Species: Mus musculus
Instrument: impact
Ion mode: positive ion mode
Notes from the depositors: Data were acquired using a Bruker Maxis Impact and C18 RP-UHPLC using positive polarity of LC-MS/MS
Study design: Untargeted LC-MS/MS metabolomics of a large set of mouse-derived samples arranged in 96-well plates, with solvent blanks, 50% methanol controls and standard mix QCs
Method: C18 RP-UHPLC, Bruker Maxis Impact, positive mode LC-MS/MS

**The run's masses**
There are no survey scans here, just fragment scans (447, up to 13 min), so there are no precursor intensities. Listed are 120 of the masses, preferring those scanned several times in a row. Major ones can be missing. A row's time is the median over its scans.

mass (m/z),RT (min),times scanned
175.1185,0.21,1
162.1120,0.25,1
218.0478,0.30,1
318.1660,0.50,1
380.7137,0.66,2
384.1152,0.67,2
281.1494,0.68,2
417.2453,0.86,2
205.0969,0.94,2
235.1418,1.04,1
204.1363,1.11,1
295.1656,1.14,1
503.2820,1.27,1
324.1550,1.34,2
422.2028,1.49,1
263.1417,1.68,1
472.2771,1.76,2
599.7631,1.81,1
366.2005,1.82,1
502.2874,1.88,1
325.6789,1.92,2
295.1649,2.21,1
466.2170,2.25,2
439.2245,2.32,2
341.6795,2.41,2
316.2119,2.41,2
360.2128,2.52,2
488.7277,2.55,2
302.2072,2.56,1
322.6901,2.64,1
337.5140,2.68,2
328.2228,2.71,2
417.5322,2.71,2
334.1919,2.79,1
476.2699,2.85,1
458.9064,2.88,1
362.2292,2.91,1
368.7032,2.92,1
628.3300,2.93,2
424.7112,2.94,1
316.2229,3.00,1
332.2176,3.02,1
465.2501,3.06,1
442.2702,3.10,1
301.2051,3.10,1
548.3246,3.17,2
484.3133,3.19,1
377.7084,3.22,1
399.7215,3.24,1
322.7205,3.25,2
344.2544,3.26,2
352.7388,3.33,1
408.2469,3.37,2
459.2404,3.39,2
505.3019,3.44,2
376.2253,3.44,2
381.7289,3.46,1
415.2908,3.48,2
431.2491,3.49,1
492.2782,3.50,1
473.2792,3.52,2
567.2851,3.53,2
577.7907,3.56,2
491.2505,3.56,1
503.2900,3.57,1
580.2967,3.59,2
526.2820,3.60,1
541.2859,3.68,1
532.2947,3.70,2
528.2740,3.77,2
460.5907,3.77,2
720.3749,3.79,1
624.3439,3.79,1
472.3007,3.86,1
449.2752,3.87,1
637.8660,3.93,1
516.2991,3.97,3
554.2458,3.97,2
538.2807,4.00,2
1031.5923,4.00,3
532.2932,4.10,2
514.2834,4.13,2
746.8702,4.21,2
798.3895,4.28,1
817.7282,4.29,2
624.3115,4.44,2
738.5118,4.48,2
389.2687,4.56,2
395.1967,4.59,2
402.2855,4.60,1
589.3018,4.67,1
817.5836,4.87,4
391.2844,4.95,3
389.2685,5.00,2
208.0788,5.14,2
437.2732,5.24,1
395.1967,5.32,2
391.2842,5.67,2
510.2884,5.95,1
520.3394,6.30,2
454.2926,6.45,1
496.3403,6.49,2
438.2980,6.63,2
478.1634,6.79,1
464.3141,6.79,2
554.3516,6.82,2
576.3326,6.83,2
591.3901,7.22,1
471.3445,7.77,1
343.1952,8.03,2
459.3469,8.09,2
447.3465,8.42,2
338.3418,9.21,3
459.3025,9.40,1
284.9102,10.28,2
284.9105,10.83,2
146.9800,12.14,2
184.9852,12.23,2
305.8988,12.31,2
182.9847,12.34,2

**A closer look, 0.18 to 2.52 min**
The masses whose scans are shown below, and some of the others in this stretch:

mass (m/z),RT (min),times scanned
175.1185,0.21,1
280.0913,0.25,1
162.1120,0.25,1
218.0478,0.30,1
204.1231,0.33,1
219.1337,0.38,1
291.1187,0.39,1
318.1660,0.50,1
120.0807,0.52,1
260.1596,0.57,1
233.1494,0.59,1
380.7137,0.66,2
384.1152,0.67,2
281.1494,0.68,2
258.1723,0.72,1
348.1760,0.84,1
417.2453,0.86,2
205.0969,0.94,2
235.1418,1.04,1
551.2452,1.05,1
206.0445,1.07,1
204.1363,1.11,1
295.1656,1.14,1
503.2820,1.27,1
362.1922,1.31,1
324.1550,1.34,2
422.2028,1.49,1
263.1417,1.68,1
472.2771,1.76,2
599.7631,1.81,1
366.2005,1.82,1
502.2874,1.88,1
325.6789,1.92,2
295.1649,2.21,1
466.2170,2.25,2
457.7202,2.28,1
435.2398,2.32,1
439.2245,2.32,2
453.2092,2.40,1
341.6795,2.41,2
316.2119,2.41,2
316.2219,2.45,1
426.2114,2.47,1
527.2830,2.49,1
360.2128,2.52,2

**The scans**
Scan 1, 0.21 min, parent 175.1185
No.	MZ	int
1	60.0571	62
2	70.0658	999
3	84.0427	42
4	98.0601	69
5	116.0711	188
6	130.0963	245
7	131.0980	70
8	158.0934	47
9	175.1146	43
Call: [M+H]+ of C6H14N4O2, probably Arginine, NC(N)=NCCCC(N)C(=O)O. Confidence 0.84. Likely class: Carboxylic acids and derivatives.
Fragment ions:
- 130.0963 = C5H12N3O+ (CH3NO lost)
- 116.0711 = C5H10NO2+ (*CCCC(N)C(=O)O)
- 98.0601 = C5H8NO+ (CH7N3O lost)
- 70.0658 = C4H8N+ (C2H7N3O2 lost)
Ranked candidates for C6H14N4O2 [M+H]+:
- Arginine, NC(N)=NCCCC(N)C(=O)O: 0.84
- none of these: 0.16

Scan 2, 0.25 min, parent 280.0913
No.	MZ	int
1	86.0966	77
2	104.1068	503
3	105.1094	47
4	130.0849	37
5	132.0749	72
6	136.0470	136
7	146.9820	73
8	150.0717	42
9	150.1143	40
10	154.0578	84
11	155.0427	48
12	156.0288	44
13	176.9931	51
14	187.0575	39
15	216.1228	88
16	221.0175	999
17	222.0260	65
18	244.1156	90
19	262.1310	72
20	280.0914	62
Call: Tentatively Glycero-3-phosphocholine, C[N+](C)(C)CCOP(=O)([O-])OCC(O)CO (C8H20NO6P, [M+Na]+). Confidence 0.65. Likely class: Glycerophospholipids.
Fragment ions:
- 280.0914 = C8H20NNaO6P+ (precursor)
- 221.0175 = C5H11NaO6P+ (C3H9N lost)
- 146.9820 = C2H5NaO4P+ (C6H15NO2 lost)
- 104.1068 = C5H14NO+ (C3H6NaO5P lost)
- 86.0966 = C5H12N+ (C3H8NaO6P lost)
Ranked candidates for C8H20NO6P [M+Na]+:
- Glycero-3-phosphocholine, C[N+](C)(C)CCOP(=O)([O-])OCC(O)CO: 0.65
- beta-glycerylphosphocholine, C[N+](C)(C)CCOP(=O)([O-])OC(CO)CO: 0.10
- none of these: 0.25

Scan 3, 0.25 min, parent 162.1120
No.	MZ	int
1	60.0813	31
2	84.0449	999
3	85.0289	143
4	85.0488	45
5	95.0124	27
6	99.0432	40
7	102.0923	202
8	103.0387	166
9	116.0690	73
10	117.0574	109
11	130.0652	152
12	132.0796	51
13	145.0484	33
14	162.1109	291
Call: The ion is C7H16NO3+. A better scan would help confirm this. Confidence 0.97.
Fragment ions:
- 162.1109 = C7H16NO3+ (precursor)
- 103.0387 = C4H7O3+ (C3H9N lost)
- 85.0289 = C4H5O2+
- 84.0449 = C4H6NO+

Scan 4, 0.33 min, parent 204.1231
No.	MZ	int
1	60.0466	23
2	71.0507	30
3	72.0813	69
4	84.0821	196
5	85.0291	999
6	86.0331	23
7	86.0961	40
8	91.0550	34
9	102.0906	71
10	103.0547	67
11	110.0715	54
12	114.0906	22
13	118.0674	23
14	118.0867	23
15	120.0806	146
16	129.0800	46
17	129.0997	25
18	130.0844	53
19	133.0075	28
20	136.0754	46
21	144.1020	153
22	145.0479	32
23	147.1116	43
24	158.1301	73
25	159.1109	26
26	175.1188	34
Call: [M]+ of C9H18NO4; a weak lead is Acetylcarnitine, CC(=O)OC(CC(=O)O)C[N+](C)(C)C or something close to it. A better scan would help confirm this. Confidence 0.60.
Fragment ions:
- 144.1020 = C7H14NO2+ (C2H4O2 lost)
- 136.0754 = C8H10NO+
- 103.0547 = C8H7+
- 102.0906 = C5H12NO+ (C4H6O3 lost)
- 85.0291 = C4H5O2+ (C5H13NO2 lost)
- 72.0813 = C4H10N+ (C5H8O4 lost)

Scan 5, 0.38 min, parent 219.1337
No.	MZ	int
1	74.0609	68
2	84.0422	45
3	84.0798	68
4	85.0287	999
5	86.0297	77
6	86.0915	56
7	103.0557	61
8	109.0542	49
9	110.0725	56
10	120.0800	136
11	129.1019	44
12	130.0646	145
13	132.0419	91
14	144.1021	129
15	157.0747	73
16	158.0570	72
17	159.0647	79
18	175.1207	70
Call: Ion C9H19N2O4+, likely [M+H]+ of C9H18N2O4; structure open. Confidence 0.89. Likely class: Carboxylic acids and derivatives. A better scan would help confirm this.
Fragment ions:
- 159.0647 = C7H11O4+ (C2H8N2 lost)
- 144.1021 = C7H14NO2+ (C2H5NO2 lost)
- 130.0646 = C9H8N+
- 129.1019 = C6H13N2O+ (C3H6O3 lost)
- 85.0287 = C4H5O2+ (C5H14N2O2 lost)
- 84.0798 = C5H10N+ (C4H9NO4 lost)
Ranked candidates for C9H18N2O4 [M+H]+:
- Serylleucine, CC(C)CC(NC(=O)C(N)CO)C(=O)O: 0.16
- Ser-Ile, CCC(C)C(NC(=O)C(N)CO)C(=O)O: 0.05
- Leu-Ser, CC(C)CC(N)C(=O)NC(CO)C(=O)O: 0.03
- none of these: 0.76

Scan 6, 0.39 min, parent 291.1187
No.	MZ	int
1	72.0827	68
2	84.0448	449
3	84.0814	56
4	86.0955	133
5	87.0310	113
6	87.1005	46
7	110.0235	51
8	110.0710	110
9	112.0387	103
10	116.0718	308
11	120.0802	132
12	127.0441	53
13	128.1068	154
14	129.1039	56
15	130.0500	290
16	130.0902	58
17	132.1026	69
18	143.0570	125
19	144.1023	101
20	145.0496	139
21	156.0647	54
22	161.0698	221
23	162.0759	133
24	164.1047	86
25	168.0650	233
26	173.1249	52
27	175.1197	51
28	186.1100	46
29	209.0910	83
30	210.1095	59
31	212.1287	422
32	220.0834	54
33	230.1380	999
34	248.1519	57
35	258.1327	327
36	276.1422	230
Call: Ion C11H19N2O7+, likely [M+H]+ of C11H18N2O7; structure open.

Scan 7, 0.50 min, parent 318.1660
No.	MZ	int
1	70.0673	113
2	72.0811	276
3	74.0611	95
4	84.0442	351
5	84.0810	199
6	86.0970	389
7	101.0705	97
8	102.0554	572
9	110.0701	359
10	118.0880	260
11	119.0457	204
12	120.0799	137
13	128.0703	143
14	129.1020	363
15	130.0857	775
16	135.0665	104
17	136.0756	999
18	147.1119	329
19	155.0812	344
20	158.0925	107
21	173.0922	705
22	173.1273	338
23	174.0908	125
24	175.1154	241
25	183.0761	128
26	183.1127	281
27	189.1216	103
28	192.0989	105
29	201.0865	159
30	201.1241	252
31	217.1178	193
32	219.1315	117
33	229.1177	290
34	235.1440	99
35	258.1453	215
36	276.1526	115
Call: Ion C13H24N3O6+, likely [M+H]+ of C13H23N3O6; structure open. Confidence 0.89.
Fragment ions:
- 258.1453 = C11H20N3O4+ (C2H4O2 lost)
- 229.1177 = C10H17N2O4+ (C3H7NO2 lost)
- 217.1178 = C9H17N2O4+ (C4H7NO2 lost)
- 201.0865 = C8H13N2O4+ (C5H11NO2 lost)
- 183.1127 = C9H15N2O2+ (C4H9NO4 lost)
- 183.0761 = C8H11N2O3+ (C5H13NO3 lost)
- 174.0908 = C11H12NO+
- 173.1273 = C8H17N2O2+ (C5H7NO4 lost)
- 173.0922 = C7H13N2O3+ (C6H11NO3 lost)
- 158.0925 = C6H12N3O2+ (C7H12O4 lost)
- 155.0812 = C7H11N2O2+ (C6H13NO4 lost)
- 147.1119 = C6H15N2O2+ (C7H9NO4 lost)
- 136.0756 = C8H10NO+ (C5H14N2O5 lost)
- 130.0857 = C6H12NO2+ (C7H12N2O4 lost)
- 129.1020 = C6H13N2O+ (C7H11NO5 lost)
- 128.0703 = C6H10NO2+ (C7H14N2O4 lost)
- 119.0457 = C3H7N2O3+ (C10H17NO3 lost)
- 110.0701 = C5H8N3+
- 102.0554 = C4H8NO2+
- 101.0705 = C4H9N2O+
- 86.0970 = C5H12N+
- 84.0810 = C5H10N+
- 84.0442 = C4H6NO+
- 72.0811 = C4H10N+
Ranked candidates for C13H23N3O6 [M+H]+:
- Glu-Ala-Val, CC(NC(=O)C(N)CCC(=O)O)C(=O)NC(C(=O)O)C(C)C: 0.12
- Ala-Glu-Val, CC(N)C(=O)NC(CCC(=O)O)C(=O)NC(C(=O)O)C(C)C: 0.03
- none of these: 0.85

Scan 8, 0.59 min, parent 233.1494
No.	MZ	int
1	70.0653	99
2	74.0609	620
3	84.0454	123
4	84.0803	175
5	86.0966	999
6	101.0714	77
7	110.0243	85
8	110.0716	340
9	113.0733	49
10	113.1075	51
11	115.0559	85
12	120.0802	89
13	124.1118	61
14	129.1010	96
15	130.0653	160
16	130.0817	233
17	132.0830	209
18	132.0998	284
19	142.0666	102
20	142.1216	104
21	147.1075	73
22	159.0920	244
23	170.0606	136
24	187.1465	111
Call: Tentative composition C10H21N2O4+. A better scan would help confirm this.

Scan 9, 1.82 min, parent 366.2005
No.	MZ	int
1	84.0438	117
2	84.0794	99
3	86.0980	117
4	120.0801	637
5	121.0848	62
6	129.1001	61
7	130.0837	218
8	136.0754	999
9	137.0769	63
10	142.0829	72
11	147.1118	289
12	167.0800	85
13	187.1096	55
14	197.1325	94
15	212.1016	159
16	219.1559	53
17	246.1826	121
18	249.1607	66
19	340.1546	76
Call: Ion C18H28N3O5+, likely [M+H]+ of C18H27N3O5; structure open. Confidence 0.74.
Fragment ions:
- 212.1016 = C9H14N3O3+ (C9H14O2 lost)
- 197.1325 = C15H17+ (C3H11N3O5 lost)
- 147.1118 = C6H15N2O2+
- 136.0754 = C8H10NO+
- 84.0438 = C4H6NO+

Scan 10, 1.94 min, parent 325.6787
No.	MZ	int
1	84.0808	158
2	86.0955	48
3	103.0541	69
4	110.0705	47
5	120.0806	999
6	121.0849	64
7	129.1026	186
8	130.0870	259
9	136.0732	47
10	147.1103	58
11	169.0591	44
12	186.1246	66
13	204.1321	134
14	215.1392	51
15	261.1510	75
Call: Small ions: 103.0541 C8H7+, 84.0808 C5H10N+. Often a marker: 84.0808 (lysine or pipecolate immonium); isomers are possible.

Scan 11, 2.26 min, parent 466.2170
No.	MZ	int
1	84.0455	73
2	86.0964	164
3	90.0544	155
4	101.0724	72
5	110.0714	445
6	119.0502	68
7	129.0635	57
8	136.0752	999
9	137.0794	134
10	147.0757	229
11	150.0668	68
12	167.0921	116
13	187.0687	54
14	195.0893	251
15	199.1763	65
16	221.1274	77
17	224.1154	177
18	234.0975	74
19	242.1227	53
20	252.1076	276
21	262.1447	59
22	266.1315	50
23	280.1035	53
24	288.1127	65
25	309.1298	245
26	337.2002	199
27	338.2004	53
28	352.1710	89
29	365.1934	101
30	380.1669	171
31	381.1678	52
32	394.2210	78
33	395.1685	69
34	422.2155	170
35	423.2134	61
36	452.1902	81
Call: Small ions: 147.0757 C5H11N2O3+, 90.0544 C3H8NO2+, 86.0964 C5H12N+. Often a marker: 86.0964 (leucine or isoleucine immonium); isomers are possible.

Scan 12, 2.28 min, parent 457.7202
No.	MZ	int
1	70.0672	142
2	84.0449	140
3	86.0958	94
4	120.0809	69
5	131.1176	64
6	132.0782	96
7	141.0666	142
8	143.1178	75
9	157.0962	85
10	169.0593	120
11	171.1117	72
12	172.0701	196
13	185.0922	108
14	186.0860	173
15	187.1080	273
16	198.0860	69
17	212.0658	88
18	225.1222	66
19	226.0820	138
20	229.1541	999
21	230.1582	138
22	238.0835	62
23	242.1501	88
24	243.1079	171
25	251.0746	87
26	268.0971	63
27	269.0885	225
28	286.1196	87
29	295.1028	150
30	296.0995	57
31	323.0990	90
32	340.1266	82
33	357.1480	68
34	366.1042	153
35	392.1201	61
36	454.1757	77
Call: Small ions: 143.1178 C7H15N2O+, 131.1176 C6H15N2O+, 86.0958 C5H12N+, 84.0449 C4H6NO+.

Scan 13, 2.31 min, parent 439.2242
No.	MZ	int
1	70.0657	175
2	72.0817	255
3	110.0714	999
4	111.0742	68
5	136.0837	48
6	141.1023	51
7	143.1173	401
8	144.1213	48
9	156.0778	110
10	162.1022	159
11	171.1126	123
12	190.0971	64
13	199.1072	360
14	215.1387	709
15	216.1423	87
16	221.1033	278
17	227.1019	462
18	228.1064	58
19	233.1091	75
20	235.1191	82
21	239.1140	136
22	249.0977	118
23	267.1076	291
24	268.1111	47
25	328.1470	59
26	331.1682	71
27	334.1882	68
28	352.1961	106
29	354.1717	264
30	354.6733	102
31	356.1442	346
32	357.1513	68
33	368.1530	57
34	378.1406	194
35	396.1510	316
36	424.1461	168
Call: Small ions: 171.1126 C8H15N2O2+, 162.1022 C9H12N3+, 141.1023 C7H13N2O+, 70.0657 C4H8N+. Often a marker: 70.0657 (proline immonium); isomers are possible.

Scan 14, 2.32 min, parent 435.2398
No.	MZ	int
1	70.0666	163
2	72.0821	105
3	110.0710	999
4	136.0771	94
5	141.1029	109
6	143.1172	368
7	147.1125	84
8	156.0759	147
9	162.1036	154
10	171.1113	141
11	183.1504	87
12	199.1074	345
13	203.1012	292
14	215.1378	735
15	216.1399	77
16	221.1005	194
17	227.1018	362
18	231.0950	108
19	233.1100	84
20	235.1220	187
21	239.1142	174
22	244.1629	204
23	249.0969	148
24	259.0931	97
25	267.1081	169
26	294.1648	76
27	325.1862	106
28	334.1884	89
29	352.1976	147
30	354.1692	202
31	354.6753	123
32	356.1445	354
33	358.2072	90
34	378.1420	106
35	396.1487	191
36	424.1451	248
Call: Small ions: 156.0759 C6H10N3O2+, 147.1125 C6H15N2O2+, 110.0710 C5H8N3+. Often a marker: 110.0710 (histidine immonium); isomers are possible.

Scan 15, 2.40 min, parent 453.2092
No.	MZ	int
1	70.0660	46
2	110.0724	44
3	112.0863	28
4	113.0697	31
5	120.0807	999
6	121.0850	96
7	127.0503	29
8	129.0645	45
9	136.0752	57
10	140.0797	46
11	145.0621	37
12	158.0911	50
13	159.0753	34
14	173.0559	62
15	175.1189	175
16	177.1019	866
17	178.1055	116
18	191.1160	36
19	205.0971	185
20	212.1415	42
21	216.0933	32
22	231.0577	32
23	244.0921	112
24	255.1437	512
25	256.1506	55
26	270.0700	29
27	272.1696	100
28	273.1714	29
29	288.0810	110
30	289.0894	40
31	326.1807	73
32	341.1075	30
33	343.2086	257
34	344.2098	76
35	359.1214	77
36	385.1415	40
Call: Unassigned.

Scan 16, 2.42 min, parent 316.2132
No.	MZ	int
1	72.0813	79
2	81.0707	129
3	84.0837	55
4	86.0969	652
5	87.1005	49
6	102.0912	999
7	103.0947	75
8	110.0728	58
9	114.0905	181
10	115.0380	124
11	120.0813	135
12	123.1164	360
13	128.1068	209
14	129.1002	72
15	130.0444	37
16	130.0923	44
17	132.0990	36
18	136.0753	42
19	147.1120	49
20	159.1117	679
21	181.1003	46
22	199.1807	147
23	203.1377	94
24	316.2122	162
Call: Ion C16H30NO5+, likely [M+H]+ of C16H29NO5; structure open. A better scan would help confirm this. Confidence 0.71.
Fragment ions:
- 316.2122 = C16H30NO5+ (precursor)
- 136.0753 = C8H10NO+
- 128.1068 = C7H14NO+ (C9H16O4 lost)
- 123.1164 = C9H15+ (C7H15NO5 lost)
- 115.0380 = C5H7O3+
- 114.0905 = C6H12NO+
- 102.0912 = C5H12NO+
- 86.0969 = C5H12N+
- 81.0707 = C6H9+
- 72.0813 = C4H10N+

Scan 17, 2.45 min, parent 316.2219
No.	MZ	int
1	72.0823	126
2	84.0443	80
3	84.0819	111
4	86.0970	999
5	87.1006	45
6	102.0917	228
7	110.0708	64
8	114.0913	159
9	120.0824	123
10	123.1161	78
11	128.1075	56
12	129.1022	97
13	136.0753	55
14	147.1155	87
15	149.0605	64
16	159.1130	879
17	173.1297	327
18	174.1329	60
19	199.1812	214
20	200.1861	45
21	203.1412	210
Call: Ion C15H30N3O4+, likely [M+H]+ of C15H29N3O4; structure open. Confidence 0.82.
Fragment ions:
- 203.1412 = C12H17N3+•
- 159.1130 = C7H15N2O2+ (C8H15NO2 lost)
- 147.1155 = C11H15+
- 136.0753 = C8H10NO+
- 129.1022 = C6H13N2O+ (C9H17NO3 lost)
- 128.1075 = C7H14NO+ (C8H16N2O3 lost)
- 123.1161 = C9H15+ (C6H15N3O4 lost)
- 114.0913 = C6H12NO+
- 110.0708 = C5H8N3+
- 102.0917 = C5H12NO+
- 86.0970 = C5H12N+
- 84.0443 = C4H6NO+

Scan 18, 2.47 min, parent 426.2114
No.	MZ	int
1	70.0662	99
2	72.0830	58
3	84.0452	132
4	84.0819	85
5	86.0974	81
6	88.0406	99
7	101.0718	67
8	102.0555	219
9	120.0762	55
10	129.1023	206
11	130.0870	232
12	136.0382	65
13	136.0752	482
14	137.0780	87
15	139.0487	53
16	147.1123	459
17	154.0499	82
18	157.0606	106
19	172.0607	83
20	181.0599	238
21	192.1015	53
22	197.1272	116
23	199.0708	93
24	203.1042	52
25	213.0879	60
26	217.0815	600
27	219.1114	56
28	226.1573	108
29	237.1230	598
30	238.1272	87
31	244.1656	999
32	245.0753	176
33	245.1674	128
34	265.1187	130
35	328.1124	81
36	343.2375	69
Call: Small ions: 157.0606 C6H9N2O3+, 154.0499 C7H8NO3+, 147.1123 C6H15N2O2+, 129.1023 C6H13N2O+, 102.0555 C4H8NO2+.

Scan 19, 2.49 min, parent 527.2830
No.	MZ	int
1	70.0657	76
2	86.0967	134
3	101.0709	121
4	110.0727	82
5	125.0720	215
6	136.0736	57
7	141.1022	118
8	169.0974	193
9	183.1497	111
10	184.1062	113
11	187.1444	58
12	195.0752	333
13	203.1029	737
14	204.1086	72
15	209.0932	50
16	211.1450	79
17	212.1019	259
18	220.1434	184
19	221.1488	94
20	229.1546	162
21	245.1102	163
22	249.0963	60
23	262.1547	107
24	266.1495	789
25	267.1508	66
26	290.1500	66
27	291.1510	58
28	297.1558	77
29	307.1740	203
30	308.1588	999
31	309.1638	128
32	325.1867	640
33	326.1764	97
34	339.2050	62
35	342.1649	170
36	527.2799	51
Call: Ion C23H39N6O8+, likely [M+H]+ of C23H38N6O8; structure open. Confidence 0.90.
Fragment ions:
- 527.2799 = C23H39N6O8+ (precursor)
- 342.1649 = C15H24N3O6+ (C8H15N3O2 lost)
- 339.2050 = C21H27N2O2+
- 325.1867 = C15H25N4O4+
- 308.1588 = C15H22N3O4+
- 307.1740 = C14H27O7+
- 297.1558 = C13H21N4O4+
- 290.1500 = C15H20N3O3+
- 266.1495 = C13H20N3O3+
- 262.1547 = C14H20N3O2+
- 249.0963 = C10H17O7+
- 245.1102 = C8H15N5O4+•
- 229.1546 = C11H21N2O3+
- 221.1488 = C9H21N2O4+
- 220.1434 = C12H18N3O+
- 212.1019 = C9H14N3O3+
- 195.0752 = C9H11N2O3+
- 187.1444 = C9H19N2O2+
- 184.1062 = C6H12N6O+•
- 183.1497 = C10H19N2O+
- 169.0974 = C8H13N2O2+
- 141.1022 = C7H13N2O+
- 101.0709 = C4H9N2O+
- 86.0967 = C5H12N+
- 70.0657 = C4H8N+
Ranked candidates for C23H38N6O8 [M+H]+:
- CC(C)CC(NC(=O)C1CCCN1C(=O)C(N)CC(N)=O)C(=O)N1CCCC1C(=O)NC(CO)C(=O)O (in silico): 0.07
- CCC(C)C(NC(=O)C1CCCN1C(=O)C(N)CC(N)=O)C(=O)N1CCCC1C(=O)NC(CO)C(=O)O (in silico): 0.04
- none of these: 0.89

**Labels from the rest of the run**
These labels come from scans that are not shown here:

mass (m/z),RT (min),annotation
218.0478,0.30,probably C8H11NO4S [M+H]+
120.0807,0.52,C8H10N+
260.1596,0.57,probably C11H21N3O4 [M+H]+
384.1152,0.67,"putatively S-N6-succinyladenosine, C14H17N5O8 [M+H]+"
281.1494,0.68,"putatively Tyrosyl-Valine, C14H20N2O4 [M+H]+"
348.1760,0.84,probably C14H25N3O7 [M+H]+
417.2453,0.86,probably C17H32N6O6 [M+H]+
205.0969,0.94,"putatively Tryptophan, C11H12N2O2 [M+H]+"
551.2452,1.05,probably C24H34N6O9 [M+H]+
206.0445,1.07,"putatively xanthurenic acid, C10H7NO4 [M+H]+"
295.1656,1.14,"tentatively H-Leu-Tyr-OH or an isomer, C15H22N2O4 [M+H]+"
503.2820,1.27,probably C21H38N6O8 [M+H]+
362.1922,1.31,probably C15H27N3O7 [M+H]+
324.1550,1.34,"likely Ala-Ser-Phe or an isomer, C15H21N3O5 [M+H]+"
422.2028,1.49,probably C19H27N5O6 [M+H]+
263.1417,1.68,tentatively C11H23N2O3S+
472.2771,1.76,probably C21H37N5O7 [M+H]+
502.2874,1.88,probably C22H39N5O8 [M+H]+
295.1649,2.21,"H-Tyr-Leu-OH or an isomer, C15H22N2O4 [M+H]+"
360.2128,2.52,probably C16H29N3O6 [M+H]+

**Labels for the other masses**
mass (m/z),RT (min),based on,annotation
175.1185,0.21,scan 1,"likely Arginine, C6H14N4O2 [M+H]+"
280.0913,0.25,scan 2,"tentatively Glycero-3-phosphocholine, C8H20NO6P [M+Na]+"
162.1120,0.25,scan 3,probably C7H16NO3+
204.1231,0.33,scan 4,"tentatively Acetylcarnitine or an isomer, C9H18NO4 [M]+"
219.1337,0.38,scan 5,probably C9H18N2O4 [M+H]+
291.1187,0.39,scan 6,probably C11H18N2O7 [M+H]+
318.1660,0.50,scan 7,probably C13H23N3O6 [M+H]+
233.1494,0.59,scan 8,tentatively C10H21N2O4+
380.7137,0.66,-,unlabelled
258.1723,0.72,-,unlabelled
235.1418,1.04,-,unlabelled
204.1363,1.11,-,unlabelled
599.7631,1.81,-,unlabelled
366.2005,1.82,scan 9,probably C18H27N3O5 [M+H]+
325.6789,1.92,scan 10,unlabelled
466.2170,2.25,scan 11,unlabelled
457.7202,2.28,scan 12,unlabelled
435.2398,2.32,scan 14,unlabelled
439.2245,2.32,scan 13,unlabelled
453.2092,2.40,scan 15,unlabelled
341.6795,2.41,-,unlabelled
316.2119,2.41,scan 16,probably C16H29NO5 [M+H]+
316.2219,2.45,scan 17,probably C15H29N3O4 [M+H]+
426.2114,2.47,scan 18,unlabelled
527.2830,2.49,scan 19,probably C23H38N6O8 [M+H]+